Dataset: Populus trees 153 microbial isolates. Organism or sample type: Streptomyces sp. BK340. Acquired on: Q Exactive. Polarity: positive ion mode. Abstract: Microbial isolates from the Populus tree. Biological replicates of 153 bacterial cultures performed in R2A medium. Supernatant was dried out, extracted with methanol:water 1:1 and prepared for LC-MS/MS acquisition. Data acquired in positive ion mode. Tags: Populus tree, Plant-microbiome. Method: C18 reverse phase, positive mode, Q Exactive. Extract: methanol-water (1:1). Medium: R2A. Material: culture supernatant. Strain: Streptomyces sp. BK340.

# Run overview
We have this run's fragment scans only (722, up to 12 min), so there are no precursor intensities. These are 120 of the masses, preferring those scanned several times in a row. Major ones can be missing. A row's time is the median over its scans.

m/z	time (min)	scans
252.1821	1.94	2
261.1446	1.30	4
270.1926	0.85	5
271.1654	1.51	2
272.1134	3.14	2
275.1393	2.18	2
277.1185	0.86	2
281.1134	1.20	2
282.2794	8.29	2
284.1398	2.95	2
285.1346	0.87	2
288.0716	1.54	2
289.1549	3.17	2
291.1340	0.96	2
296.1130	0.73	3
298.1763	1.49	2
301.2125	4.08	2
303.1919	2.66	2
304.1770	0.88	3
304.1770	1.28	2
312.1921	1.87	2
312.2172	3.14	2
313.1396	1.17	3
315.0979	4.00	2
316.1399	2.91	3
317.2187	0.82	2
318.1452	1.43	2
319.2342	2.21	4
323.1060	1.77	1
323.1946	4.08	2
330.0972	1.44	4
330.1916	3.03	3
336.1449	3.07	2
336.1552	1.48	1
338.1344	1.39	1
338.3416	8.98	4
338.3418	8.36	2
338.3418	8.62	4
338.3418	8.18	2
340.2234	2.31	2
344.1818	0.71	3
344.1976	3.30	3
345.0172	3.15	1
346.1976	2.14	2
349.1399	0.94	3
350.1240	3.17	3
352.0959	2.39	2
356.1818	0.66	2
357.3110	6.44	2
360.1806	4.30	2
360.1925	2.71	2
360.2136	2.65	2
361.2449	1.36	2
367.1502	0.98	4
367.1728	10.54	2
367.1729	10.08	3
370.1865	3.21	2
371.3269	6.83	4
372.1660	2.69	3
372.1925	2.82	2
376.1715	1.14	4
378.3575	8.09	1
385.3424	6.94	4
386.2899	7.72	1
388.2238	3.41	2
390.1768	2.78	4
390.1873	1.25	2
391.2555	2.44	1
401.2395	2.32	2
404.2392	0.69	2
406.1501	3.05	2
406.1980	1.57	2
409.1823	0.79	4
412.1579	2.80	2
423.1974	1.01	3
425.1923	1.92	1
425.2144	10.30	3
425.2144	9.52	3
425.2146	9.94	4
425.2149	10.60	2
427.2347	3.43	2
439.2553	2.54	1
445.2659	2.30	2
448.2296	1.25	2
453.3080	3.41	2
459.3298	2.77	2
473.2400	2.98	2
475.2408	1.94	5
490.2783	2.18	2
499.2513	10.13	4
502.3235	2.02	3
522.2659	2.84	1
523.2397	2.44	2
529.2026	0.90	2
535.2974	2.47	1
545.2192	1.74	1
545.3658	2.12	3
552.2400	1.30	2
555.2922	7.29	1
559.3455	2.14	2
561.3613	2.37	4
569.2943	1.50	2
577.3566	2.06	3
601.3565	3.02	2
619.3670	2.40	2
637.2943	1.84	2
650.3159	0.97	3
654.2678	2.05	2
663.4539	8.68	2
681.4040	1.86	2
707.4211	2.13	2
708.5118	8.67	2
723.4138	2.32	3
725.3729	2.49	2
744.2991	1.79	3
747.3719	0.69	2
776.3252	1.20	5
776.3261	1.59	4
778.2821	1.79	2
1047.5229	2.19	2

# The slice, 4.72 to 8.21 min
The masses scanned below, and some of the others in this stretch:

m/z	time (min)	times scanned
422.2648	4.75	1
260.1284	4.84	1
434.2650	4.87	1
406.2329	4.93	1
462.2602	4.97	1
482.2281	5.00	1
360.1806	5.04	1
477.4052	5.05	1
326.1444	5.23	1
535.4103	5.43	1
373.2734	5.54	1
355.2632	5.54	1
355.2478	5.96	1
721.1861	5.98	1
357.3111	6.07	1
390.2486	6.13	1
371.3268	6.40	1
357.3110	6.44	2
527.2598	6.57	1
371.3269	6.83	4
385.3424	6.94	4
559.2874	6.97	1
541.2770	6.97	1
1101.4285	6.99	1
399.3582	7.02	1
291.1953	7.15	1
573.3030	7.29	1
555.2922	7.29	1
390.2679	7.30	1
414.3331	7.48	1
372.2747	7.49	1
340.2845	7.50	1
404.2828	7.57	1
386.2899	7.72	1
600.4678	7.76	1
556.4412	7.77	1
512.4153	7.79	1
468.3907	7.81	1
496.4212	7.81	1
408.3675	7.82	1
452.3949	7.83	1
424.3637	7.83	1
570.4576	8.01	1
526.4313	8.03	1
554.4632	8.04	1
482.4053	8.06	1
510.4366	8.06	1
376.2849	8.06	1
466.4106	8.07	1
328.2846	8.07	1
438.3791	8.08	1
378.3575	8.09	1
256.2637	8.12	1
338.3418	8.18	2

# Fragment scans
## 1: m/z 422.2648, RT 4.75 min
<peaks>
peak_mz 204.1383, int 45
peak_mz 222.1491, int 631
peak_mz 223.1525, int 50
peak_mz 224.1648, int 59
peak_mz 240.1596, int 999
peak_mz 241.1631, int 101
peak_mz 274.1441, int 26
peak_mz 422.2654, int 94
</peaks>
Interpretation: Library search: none. Candidate ion formulas, none certain: C22H36N3O5+, score 0.80. Top candidate: [M+H]+ of C22H35N3O5. If C22H36N3O5+: peaks explained: 240.1596 C13H22NO3+, 224.1648 C13H22NO2+, 222.1491 C13H20NO2+, 204.1383 C13H18NO+.

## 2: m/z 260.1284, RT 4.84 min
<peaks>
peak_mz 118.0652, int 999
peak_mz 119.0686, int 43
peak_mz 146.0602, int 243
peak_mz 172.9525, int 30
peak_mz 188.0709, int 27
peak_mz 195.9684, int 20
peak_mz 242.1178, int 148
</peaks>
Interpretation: Likely formula C15H17NO3 ([M+H]+, ion C15H18NO3+). Estimated probability 0.91.
Fragment ions:
- 118.0652 C8H8N+ loss of C7H10O3
- 146.0602 C9H8NO+ loss of C6H10O2
- 242.1178 C15H16NO2+ loss of H2O

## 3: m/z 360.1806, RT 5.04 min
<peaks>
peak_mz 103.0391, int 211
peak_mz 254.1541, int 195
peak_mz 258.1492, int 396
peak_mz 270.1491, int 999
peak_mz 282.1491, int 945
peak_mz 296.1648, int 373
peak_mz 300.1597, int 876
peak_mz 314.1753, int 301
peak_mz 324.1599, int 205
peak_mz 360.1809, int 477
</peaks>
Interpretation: Likely formula C20H25NO5 ([M+H]+, ion C20H26NO5+). Estimated probability 0.96.
Fragment ions:
- 103.0391 C4H7O3+
- 254.1541 C17H20NO+ loss of C3H6O4
- 258.1492 C16H20NO2+ loss of C4H6O3
- 270.1491 C17H20NO2+ loss of C3H6O3
- 282.1491 C18H20NO2+ loss of C2H6O3
- 296.1648 C19H22NO2+ loss of CH2O2 + H2O
- 300.1597 C18H22NO3+ loss of C2H4O2
- 314.1753 C19H24NO3+ loss of CH2O2
- 324.1599 C20H22NO3+ loss of 2 H2O
- 360.1809 C20H26NO5+ precursor

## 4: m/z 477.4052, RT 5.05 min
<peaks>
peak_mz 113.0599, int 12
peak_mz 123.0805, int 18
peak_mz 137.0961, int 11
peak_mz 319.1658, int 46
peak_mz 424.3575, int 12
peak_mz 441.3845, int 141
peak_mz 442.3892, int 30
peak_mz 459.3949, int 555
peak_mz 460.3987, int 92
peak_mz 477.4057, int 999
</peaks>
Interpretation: Composition C29H53N2O3+; not identified further. Estimated probability 0.92.
Structure candidates for C29H52N2O3 [M+H]+, most likely first:
- 0.13 Xestospongin b, CC1CN2CCCC3CCCCCCC4CCN5CCCC(O)(CCCCCCC1OC32)C5O4
- 0.03 [O-][N+]12CCCC3(O)CCCCCCC4CCCN5CCCC(CCCCCCC(CC1)OC32)C45 (in silico)
- 0.84 not listed
Fragment ions:
- 441.3845 C29H49N2O+ loss of 2 H2O
- 459.3949 C29H51N2O2+ loss of H2O
- 477.4057 C29H53N2O3+ precursor

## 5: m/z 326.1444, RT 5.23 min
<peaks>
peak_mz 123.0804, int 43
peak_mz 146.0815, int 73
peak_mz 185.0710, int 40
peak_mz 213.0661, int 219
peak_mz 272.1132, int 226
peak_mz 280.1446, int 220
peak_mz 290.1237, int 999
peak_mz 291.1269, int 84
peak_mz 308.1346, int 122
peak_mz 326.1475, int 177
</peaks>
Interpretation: Likely formula C12H23NO9 ([M+H]+, ion C12H24NO9+). Estimated probability 0.75.
Fragment ions:
- 123.0804 C8H11O+
- 146.0815 C6H12NO3+ loss of C6H12O6
- 272.1132 C12H18NO6+ loss of 3 H2O
- 290.1237 C12H20NO7+ loss of 2 H2O
- 308.1346 C12H22NO8+ loss of H2O
- 326.1475 C12H24NO9+ precursor

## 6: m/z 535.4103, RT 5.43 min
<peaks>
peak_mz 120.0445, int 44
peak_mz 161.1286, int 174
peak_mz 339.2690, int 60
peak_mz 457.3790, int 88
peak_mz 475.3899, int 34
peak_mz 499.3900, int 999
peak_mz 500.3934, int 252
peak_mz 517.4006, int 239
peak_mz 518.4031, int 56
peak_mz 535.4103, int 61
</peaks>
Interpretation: Likely formula C31H54N2O5 ([M+H]+, ion C31H55N2O5+). Estimated probability 0.89.
Structure candidates for C31H54N2O5 [M+H]+, most likely first:
- 0.06 CC(=O)N(O)CCCCCNC(=O)CCC(C)C1CCC2C3C(O)CC4CC(O)CCC4(C)C3CCC12C (in silico)
- 0.05 CC(=O)N(O)CCCCCNC(=O)CCC(C)C1CCC2C3CCC4CC(O)CCC4(C)C3CC(O)C12C (in silico)
- 0.89 not listed
Fragment ions:
- 120.0445 C7H6NO+
- 161.1286 C7H17N2O2+
- 457.3790 C29H49N2O2+ loss of C2H6O3
- 499.3900 C31H51N2O3+ loss of 2 H2O
- 517.4006 C31H53N2O4+ loss of H2O
- 535.4103 C31H55N2O5+ precursor

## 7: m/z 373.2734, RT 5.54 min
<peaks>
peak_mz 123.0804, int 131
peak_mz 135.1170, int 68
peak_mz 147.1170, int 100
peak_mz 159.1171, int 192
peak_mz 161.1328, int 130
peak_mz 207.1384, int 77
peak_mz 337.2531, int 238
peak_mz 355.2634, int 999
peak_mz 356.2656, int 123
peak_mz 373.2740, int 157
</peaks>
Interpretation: Composition C24H37O3+; not identified further. Estimated probability 0.99. Likely class: Steroids and steroid derivatives.
Fragment ions:
- 123.0804 C8H11O+
- 135.1170 C10H15+
- 147.1170 C11H15+
- 159.1171 C12H15+
- 161.1328 C12H17+
- 207.1384 C13H19O2+ loss of C11H18O
- 337.2531 C24H33O+ loss of 2 H2O
- 355.2634 C24H35O2+ loss of H2O
- 373.2740 C24H37O3+ precursor

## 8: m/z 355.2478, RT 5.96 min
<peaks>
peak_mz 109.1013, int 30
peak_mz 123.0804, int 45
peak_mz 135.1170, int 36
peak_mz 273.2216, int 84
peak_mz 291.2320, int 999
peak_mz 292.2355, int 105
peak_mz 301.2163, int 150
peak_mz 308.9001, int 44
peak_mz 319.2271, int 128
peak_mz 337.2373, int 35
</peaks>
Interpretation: Likely formula C20H34O5 ([M+H]+, ion C20H35O5+). Estimated probability 0.91.
Structure candidates for C20H34O5 [M+H]+, most likely first:
- 0.06 CCCCCCC=CC1CCC(=O)C1CCCCCC(O)(O)C(=O)O
- 0.03 CCCCCC(O)C=CC1CCC(=O)C1CCCCCC(O)C(=O)O
- 0.03 Dihydropertusaric acid, CC(=O)CCCCCCCCCCCCC1OC(=O)C(C)C1C(=O)O
- 0.03 CCCCCCC=CC1C(O)CC(=O)C1CCCCCC(O)C(=O)O
- 0.03 13,14-dihydro-15-keto Prostaglandin E1, CCCCCC(=O)CCC1C(O)CC(=O)C1CCCCCCC(=O)O
- 0.82 not listed
Fragment ions:
- 123.0804 C8H11O+
- 273.2216 C19H29O+
- 291.2320 C19H31O2+ loss of CH2O2 + H2O
- 301.2163 C20H29O2+ loss of 3 H2O
- 319.2271 C20H31O3+ loss of 2 H2O

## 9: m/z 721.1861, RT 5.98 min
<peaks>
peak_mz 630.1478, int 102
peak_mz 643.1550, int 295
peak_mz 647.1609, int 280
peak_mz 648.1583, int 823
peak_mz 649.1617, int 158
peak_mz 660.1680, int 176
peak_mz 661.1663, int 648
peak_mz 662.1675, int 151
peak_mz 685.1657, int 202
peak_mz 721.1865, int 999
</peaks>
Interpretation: Ion C28H30FN8O14+; neutral C28H29FN8O14, RDBE 18; structure open.
Fragment ions:
- 630.1478 C27H25FN5O12+ loss of CH5N3O2
- 647.1609 C26H27N6O14+ loss of C2H3FN2
- 648.1583 C27H27FN5O13+ loss of CH3N3O
- 660.1680 C27H27FN7O12+ loss of CH3NO2
- 661.1663 C26H26FN8O12+ loss of C2H4O2
- 685.1657 C28H26FN8O12+ loss of 2 H2O
- 721.1865 C28H30FN8O14+ precursor

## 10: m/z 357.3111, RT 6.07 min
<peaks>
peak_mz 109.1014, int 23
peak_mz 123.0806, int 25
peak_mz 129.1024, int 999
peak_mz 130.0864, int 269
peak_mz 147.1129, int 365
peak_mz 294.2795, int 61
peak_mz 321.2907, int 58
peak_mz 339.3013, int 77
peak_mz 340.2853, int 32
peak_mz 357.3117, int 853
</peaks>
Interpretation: [M+H]+ of C20H40N2O3; a weak lead is Lys-C14:0, CCCCCCCCCCCCCC(=O)NC(CCCCN)C(=O)O or something close to it. Estimated probability 0.64. Likely class: Carboxylic acids and derivatives.
Structure candidates for C20H40N2O3 [M+H]+, most likely first:
- 0.33 Lys-C14:0, CCCCCCCCCCCCCC(=O)NC(CCCCN)C(=O)O
- 0.03 N6-myristoyl lysine, CCCCCCCCCCCCCC(=O)NCCCCC(N)C(=O)O
- 0.64 not listed
Fragment ions:
- 129.1024 C6H13N2O+
- 130.0864 C6H12NO2+
- 147.1129 C6H15N2O2+
- 294.2795 C19H36NO+ loss of CH5NO2
- 321.2907 C20H37N2O+ loss of 2 H2O
- 339.3013 C20H39N2O2+ loss of H2O
- 357.3117 C20H41N2O3+ precursor

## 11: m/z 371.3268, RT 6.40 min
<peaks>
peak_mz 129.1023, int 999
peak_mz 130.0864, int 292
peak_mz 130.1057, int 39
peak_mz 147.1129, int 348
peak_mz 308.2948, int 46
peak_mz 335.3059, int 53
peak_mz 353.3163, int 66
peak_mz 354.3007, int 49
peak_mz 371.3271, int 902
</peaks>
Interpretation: Composition C21H43N2O3+; not identified further. Estimated probability 1.00.
Fragment ions:
- 129.1023 C6H13N2O+
- 130.0864 C6H12NO2+
- 147.1129 C6H15N2O2+
- 308.2948 C20H38NO+ loss of CH5NO2
- 335.3059 C21H39N2O+ loss of 2 H2O
- 353.3163 C21H41N2O2+ loss of H2O
- 354.3007 C21H40NO3+ loss of NH3
- 371.3271 C21H43N2O3+ precursor

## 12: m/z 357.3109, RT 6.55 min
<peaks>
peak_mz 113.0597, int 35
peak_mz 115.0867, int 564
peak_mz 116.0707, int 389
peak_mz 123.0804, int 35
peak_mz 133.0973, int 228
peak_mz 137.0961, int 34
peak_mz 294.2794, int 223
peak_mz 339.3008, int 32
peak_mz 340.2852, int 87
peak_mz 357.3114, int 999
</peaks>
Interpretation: [M+H]+ of C20H40N2O3; a weak lead is 2,5-diaminopentanoic acid pentadecanoic acid, CCCCCCCCCCCCCCC(=O)NC(CCCN)C(=O)O or something close to it. Estimated probability 0.63.
Structure candidates for C20H40N2O3 [M+H]+, most likely first:
- 0.32 2,5-diaminopentanoic acid pentadecanoic acid, CCCCCCCCCCCCCCC(=O)NC(CCCN)C(=O)O
- 0.68 not listed
Fragment ions:
- 113.0597 C6H9O2+
- 115.0867 C5H11N2O+
- 116.0707 C5H10NO2+
- 123.0804 C8H11O+
- 133.0973 C5H13N2O2+
- 137.0961 C9H13O+
- 294.2794 C19H36NO+ loss of CH5NO2
- 339.3008 C20H39N2O2+ loss of H2O
- 340.2852 C20H38NO3+ loss of NH3
- 357.3114 C20H41N2O3+ precursor

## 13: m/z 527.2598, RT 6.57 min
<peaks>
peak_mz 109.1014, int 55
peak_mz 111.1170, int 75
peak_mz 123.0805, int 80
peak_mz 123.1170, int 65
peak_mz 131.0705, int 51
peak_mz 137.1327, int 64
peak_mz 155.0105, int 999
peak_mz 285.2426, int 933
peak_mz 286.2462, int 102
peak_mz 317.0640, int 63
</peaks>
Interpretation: A weak lead: LPI 14:0, C23H45O12P, [M+H-H2O]+. Estimated probability 0.60.
Fragment ions:
- 109.1014 C8H13+
- 111.1170 C8H15+
- 123.0805 C8H11O+
- 123.1170 C9H15+
- 131.0705 C6H11O3+
- 137.1327 C10H17+
- 155.0105 C3H8O5P+
- 285.2426 C17H33O3+
- 317.0640 C9H18O10P+

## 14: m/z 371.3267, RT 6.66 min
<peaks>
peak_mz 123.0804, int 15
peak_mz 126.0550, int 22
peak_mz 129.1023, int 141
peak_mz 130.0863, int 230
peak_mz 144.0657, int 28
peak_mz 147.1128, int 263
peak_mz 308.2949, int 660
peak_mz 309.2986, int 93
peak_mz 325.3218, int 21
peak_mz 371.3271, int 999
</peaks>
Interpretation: Composition C21H43N2O3+; not identified further. Estimated probability 1.00.
Fragment ions:
- 129.1023 C6H13N2O+
- 130.0863 C6H12NO2+
- 144.0657 C6H10NO3+
- 147.1128 C6H15N2O2+
- 308.2949 C20H38NO+ loss of CH5NO2
- 371.3271 C21H43N2O3+ precursor

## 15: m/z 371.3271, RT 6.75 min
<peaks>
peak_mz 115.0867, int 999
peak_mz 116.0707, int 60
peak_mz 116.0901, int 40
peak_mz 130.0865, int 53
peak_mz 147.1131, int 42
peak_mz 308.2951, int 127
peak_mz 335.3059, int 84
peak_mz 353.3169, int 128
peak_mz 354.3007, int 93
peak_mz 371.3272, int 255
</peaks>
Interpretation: Composition C21H43N2O3+; not identified further. Estimated probability 1.00.
Fragment ions:
- 115.0867 C5H11N2O+
- 116.0707 C5H10NO2+
- 130.0865 C6H12NO2+
- 147.1131 C6H15N2O2+
- 308.2951 C20H38NO+ loss of CH5NO2
- 335.3059 C21H39N2O+ loss of 2 H2O
- 353.3169 C21H41N2O2+ loss of H2O
- 354.3007 C21H40NO3+ loss of NH3
- 371.3272 C21H43N2O3+ precursor

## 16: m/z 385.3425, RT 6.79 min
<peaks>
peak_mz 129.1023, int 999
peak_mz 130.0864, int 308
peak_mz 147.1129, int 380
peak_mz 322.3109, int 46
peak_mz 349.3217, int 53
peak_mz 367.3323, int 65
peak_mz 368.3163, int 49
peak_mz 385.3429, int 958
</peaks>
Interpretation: Likely Lys-C16:0, CCCCCCCCCCCCCCCC(=O)NC(CCCCN)C(=O)O or a close isomer (C22H44N2O3, [M+H]+). Estimated probability 0.72.
Structure candidates for C22H44N2O3 [M+H]+, most likely first:
- 0.20 Lys-C16:0, CCCCCCCCCCCCCCCC(=O)NC(CCCCN)C(=O)O
- 0.80 not listed
Fragment ions:
- 129.1023 C6H13N2O+
- 130.0864 C6H12NO2+
- 147.1129 C6H15N2O2+
- 322.3109 C21H40NO+ loss of CH5NO2
- 349.3217 C22H41N2O+ loss of 2 H2O
- 367.3323 C22H43N2O2+ loss of H2O
- 368.3163 C22H42NO3+ loss of NH3
- 385.3429 C22H45N2O3+ precursor

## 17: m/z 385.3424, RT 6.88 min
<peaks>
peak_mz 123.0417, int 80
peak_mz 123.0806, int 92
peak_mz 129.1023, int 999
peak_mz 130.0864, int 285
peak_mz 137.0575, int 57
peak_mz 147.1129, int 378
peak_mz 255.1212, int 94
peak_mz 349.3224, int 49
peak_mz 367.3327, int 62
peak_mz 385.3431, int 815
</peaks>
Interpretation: Likely Lys-C16:0, CCCCCCCCCCCCCCCC(=O)NC(CCCCN)C(=O)O or a close isomer (C22H44N2O3, [M+H]+). Estimated probability 0.70.
Structure candidates for C22H44N2O3 [M+H]+, most likely first:
- 0.19 Lys-C16:0, CCCCCCCCCCCCCCCC(=O)NC(CCCCN)C(=O)O
- 0.81 not listed
Fragment ions:
- 123.0806 C8H11O+
- 129.1023 C6H13N2O+
- 130.0864 C6H12NO2+
- 147.1129 C6H15N2O2+
- 349.3224 C22H41N2O+ loss of 2 H2O
- 367.3327 C22H43N2O2+ loss of H2O
- 385.3431 C22H45N2O3+ precursor

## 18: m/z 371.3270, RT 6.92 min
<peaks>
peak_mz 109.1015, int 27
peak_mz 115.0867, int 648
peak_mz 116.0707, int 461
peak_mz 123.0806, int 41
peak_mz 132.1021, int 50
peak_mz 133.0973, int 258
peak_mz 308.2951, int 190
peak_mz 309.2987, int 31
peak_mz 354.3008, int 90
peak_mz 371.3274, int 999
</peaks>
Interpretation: Composition C21H43N2O3+; not identified further. Estimated probability 1.00.
Fragment ions:
- 109.1015 C8H13+
- 115.0867 C5H11N2O+
- 116.0707 C5H10NO2+
- 123.0806 C8H11O+
- 132.1021 C6H14NO2+
- 133.0973 C5H13N2O2+
- 308.2951 C20H38NO+ loss of CH5NO2
- 354.3008 C21H40NO3+ loss of NH3
- 371.3274 C21H43N2O3+ precursor

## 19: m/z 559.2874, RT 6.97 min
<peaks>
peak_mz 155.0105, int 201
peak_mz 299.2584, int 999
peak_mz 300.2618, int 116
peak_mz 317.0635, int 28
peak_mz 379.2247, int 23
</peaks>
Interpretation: Composition C24H48O12P+; not identified further. Estimated probability 0.99.
Fragment ions:
- 155.0105 C3H8O5P+
- 299.2584 C18H35O3+

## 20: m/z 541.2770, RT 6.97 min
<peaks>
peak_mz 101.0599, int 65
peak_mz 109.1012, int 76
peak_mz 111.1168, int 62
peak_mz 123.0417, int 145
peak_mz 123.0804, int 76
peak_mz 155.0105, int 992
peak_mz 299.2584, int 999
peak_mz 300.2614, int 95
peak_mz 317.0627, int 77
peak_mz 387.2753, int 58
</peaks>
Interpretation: Composition C24H46O11P+; not identified further. This ion alone may not settle the call. Estimated probability 0.94.
Fragment ions:
- 101.0599 C5H9O2+
- 109.1012 C8H13+
- 111.1168 C8H15+
- 123.0804 C8H11O+
- 155.0105 C3H8O5P+
- 299.2584 C18H35O3+
- 317.0627 C9H18O10P+
- 387.2753 C21H39O6+ loss of C3H7O5P

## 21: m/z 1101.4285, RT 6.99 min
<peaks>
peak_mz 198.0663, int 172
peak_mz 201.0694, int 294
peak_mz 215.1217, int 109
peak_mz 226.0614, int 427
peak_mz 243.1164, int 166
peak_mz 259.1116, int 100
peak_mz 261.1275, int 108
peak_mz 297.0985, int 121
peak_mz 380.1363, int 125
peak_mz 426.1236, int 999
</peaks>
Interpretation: Likely Echinomycin, CSC1SCC2C(=O)N(C)C(C(C)C)C(=O)OCC(NC(=O)c3cnc4ccccc4n3)C(=O)NC(C)C(=O)N(C)C1C(=O)N(C)C(C(C)C)C(=O)OCC(NC(=O)c1cnc3ccccc3n1)C(=O)NC(C)C(=O)N2C or a close isomer (C51H64N12O12S2, [M+H]+). Estimated probability 0.82.

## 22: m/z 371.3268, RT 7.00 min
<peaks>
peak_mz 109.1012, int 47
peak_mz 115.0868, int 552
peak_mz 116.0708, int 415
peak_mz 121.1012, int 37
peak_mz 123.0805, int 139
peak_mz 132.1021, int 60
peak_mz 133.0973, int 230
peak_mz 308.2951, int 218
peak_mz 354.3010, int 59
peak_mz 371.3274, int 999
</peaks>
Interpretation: Composition C21H43N2O3+; not identified further. Estimated probability 1.00. Likely class: Carboxylic acids and derivatives.
Fragment ions:
- 109.1012 C8H13+
- 115.0868 C5H11N2O+
- 116.0708 C5H10NO2+
- 121.1012 C9H13+
- 123.0805 C8H11O+
- 132.1021 C6H14NO2+
- 133.0973 C5H13N2O2+
- 308.2951 C20H38NO+ loss of CH5NO2
- 354.3010 C21H40NO3+ loss of NH3
- 371.3274 C21H43N2O3+ precursor

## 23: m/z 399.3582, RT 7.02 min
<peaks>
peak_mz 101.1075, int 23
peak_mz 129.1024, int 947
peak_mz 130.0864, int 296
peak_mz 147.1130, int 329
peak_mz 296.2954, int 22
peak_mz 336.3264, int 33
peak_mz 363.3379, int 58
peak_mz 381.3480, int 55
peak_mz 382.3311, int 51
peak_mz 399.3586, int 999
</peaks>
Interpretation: Likely formula C23H46N2O3 ([M+H]+, ion C23H47N2O3+). Estimated probability 0.99.
Fragment ions:
- 129.1024 C6H13N2O+
- 130.0864 C6H12NO2+
- 147.1130 C6H15N2O2+
- 363.3379 C23H43N2O+ loss of 2 H2O
- 381.3480 C23H45N2O2+ loss of H2O
- 382.3311 C23H44NO3+ loss of NH3
- 399.3586 C23H47N2O3+ precursor

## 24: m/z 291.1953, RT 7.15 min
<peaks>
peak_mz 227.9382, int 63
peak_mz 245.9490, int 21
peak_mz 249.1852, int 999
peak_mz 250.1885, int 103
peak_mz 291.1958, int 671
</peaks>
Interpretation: Composition C18H27O3+; not identified further. Estimated probability 0.98.
Fragment ions:
- 249.1852 C16H25O2+ loss of C2H2O
- 291.1958 C18H27O3+ precursor

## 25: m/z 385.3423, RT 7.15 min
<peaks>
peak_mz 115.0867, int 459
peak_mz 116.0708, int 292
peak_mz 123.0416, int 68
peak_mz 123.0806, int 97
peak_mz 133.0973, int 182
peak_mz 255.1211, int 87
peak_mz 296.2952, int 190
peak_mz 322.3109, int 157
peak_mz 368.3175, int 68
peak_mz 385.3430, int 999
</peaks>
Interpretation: Likely formula C22H44N2O3 ([M+H]+, ion C22H45N2O3+). Estimated probability 0.93. Likely class: Carboxylic acids and derivatives.
Fragment ions:
- 115.0867 C5H11N2O+
- 116.0708 C5H10NO2+
- 123.0806 C8H11O+
- 133.0973 C5H13N2O2+
- 296.2952 C19H38NO+ loss of C3H7NO2
- 322.3109 C21H40NO+ loss of CH5NO2
- 368.3175 C22H42NO3+ loss of NH3
- 385.3430 C22H45N2O3+ precursor

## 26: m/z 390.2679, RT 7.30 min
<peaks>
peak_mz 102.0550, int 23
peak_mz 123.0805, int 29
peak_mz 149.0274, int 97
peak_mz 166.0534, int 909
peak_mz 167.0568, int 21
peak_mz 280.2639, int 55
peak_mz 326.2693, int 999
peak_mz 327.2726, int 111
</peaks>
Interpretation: Likely formula C20H39NO4S ([M+H]+, ion C20H40NO4S+). Estimated probability 0.99.
Structure candidates for C20H39NO4S [M+H]+, most likely first:
- 0.14 4-methylsulfinyl-2-(pentadecanoylamino)butanoic acid, CCCCCCCCCCCCCCC(=O)NC(CCS(C)=O)C(=O)O (in silico)
- 0.86 not listed
Fragment ions:
- 149.0274 C5H9O3S+
- 166.0534 C5H12NO3S+
- 280.2639 C18H34NO+ loss of C2H6O3S
- 326.2693 C19H36NO3+ loss of CH4OS

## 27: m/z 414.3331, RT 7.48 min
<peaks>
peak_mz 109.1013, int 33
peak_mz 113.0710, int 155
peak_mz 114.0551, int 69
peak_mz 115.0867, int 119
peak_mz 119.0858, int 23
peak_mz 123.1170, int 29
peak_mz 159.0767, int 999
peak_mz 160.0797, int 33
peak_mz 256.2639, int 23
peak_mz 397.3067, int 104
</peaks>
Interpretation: Neutral formula C22H43N3O4 ([M+H]+); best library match Citrulline-C16:0, SMILES CCCCCCCCCCCCCCCC(=O)NC(CCCNC(N)=O)C(=O)O. The spectrum does not place double bonds or branches.
Fragment ions:
- 109.1013 C8H13+
- 113.0710 C5H9N2O+
- 114.0551 C5H8NO2+
- 115.0867 C5H11N2O+
- 123.1170 C9H15+
- 159.0767 C6H11N2O3+
- 256.2639 C16H34NO+ loss of C6H10N2O3
- 397.3067 C22H41N2O4+ loss of NH3

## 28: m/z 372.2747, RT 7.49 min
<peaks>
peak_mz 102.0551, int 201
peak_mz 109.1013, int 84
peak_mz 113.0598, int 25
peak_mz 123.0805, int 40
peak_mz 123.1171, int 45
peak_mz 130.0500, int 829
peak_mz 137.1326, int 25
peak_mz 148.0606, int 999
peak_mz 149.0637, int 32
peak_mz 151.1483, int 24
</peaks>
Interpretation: Likely formula C20H37NO5 ([M+H]+, ion C20H38NO5+). Estimated probability 0.96.
Structure candidates for C20H37NO5 [M+H]+, most likely first:
- 0.10 2-(pentadecanoylamino)pentanedioic acid, CCCCCCCCCCCCCCC(=O)NC(CCC(=O)O)C(=O)O (in silico)
- 0.90 not listed
Fragment ions:
- 102.0551 C4H8NO2+
- 109.1013 C8H13+
- 123.0805 C8H11O+
- 123.1171 C9H15+
- 130.0500 C5H8NO3+
- 148.0606 C5H10NO4+

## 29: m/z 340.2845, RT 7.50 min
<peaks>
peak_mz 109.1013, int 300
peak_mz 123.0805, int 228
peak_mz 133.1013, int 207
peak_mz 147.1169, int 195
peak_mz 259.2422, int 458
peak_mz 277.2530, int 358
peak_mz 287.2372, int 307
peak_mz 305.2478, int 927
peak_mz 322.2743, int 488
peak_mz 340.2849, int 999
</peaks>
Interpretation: Composition C20H38NO3+; not identified further. Estimated probability 0.96.
Fragment ions:
- 109.1013 C8H13+
- 123.0805 C8H11O+
- 133.1013 C10H13+
- 147.1169 C11H15+
- 259.2422 C19H31+
- 277.2530 C19H33O+ loss of CH5NO2
- 287.2372 C20H31O+ loss of 2 H2O + NH3
- 305.2478 C20H33O2+ loss of H2O + NH3
- 322.2743 C20H36NO2+ loss of H2O
- 340.2849 C20H38NO3+ precursor

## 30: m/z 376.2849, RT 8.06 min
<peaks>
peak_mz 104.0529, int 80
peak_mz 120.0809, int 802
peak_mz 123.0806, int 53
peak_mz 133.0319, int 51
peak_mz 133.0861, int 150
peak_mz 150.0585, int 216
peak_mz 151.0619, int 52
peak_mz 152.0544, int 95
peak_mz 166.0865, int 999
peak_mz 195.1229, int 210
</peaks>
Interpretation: [M+H]+ of C23H37NO3; a weak lead is N-Tetradecanoylphenylalanine, CCCCCCCCCCCCCC(=O)NC(Cc1ccccc1)C(=O)O or something close to it. Estimated probability 0.64. Likely class: Carboxylic acids and derivatives.
Fragment ions:
- 120.0809 C8H10N+
- 123.0806 C8H11O+
- 166.0865 C9H12NO2+

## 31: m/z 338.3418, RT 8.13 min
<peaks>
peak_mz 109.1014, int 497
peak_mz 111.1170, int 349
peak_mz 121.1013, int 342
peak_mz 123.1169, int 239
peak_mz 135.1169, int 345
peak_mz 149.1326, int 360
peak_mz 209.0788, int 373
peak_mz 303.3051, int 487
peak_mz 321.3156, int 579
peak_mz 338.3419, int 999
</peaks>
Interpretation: A weak lead: FA 22:1 amide, C22H43NO, [M+H]+. Estimated probability 0.58.
Fragment ions:
- 109.1014 C8H13+
- 111.1170 C8H15+
- 121.1013 C9H13+
- 123.1169 C9H15+
- 135.1169 C10H15+
- 149.1326 C11H17+
- 303.3051 C22H39+ loss of H2O + NH3
- 321.3156 C22H41O+ loss of NH3
- 338.3419 C22H44NO+ precursor

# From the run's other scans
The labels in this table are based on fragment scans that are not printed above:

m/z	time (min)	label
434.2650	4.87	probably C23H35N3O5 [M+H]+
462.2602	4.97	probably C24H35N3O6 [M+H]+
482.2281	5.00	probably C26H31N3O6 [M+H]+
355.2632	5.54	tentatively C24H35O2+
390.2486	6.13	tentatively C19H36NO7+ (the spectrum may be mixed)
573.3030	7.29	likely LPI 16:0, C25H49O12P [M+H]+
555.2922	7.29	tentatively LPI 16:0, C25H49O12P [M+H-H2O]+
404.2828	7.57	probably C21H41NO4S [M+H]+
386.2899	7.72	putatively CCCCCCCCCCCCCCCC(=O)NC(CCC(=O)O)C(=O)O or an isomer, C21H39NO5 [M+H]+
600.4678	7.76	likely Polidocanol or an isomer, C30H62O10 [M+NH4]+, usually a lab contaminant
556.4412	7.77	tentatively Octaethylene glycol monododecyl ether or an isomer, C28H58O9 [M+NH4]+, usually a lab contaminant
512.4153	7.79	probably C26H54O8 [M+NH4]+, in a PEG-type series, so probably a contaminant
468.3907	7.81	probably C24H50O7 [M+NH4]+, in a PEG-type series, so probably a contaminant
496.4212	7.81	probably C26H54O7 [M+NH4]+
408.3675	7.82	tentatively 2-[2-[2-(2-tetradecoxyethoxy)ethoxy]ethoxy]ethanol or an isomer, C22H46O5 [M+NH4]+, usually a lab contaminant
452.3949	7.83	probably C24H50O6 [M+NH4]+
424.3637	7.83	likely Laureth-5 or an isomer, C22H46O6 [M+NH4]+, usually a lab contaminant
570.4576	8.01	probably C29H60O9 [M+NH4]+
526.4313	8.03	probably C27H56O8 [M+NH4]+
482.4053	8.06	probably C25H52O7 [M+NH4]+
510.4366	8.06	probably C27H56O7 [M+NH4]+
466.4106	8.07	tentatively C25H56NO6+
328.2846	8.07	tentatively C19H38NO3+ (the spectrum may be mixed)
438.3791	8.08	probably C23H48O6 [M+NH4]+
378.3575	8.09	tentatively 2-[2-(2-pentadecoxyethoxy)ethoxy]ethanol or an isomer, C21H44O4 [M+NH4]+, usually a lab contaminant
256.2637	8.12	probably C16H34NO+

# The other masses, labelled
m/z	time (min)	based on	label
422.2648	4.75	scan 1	unlabelled
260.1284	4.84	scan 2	probably C15H17NO3 [M+H]+
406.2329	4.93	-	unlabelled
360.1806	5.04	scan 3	probably C20H25NO5 [M+H]+
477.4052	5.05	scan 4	C29H53N2O3+
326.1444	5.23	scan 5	probably C12H23NO9 [M+H]+
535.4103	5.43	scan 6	probably C31H54N2O5 [M+H]+
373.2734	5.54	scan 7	C24H37O3+
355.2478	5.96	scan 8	probably C20H34O5 [M+H]+
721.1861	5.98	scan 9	C28H30FN8O14+
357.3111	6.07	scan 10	tentatively Lys-C14:0 or an isomer, C20H40N2O3 [M+H]+
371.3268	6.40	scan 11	C21H43N2O3+
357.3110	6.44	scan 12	tentatively 2,5-diaminopentanoic acid pentadecanoic acid or an isomer, C20H40N2O3 [M+H]+
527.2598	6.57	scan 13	tentatively LPI 14:0, C23H45O12P [M+H-H2O]+
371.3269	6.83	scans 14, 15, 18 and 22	C21H43N2O3+
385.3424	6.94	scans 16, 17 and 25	likely Lys-C16:0 or an isomer, C22H44N2O3 [M+H]+
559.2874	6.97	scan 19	C24H48O12P+
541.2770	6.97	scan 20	probably C24H46O11P+
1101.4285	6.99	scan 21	likely Echinomycin or an isomer, C51H64N12O12S2 [M+H]+
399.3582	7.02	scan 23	probably C23H46N2O3 [M+H]+
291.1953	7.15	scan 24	C18H27O3+
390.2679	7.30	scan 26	probably C20H39NO4S [M+H]+
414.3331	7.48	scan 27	putatively Citrulline-C16:0 or an isomer, C22H43N3O4 [M+H]+
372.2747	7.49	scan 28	probably C20H37NO5 [M+H]+
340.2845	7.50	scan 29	C20H38NO3+
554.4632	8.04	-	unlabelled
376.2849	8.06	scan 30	tentatively N-Tetradecanoylphenylalanine or an isomer, C23H37NO3 [M+H]+
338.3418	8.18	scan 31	tentatively FA 22:1 amide, C22H43NO [M+H]+, usually a lab contaminant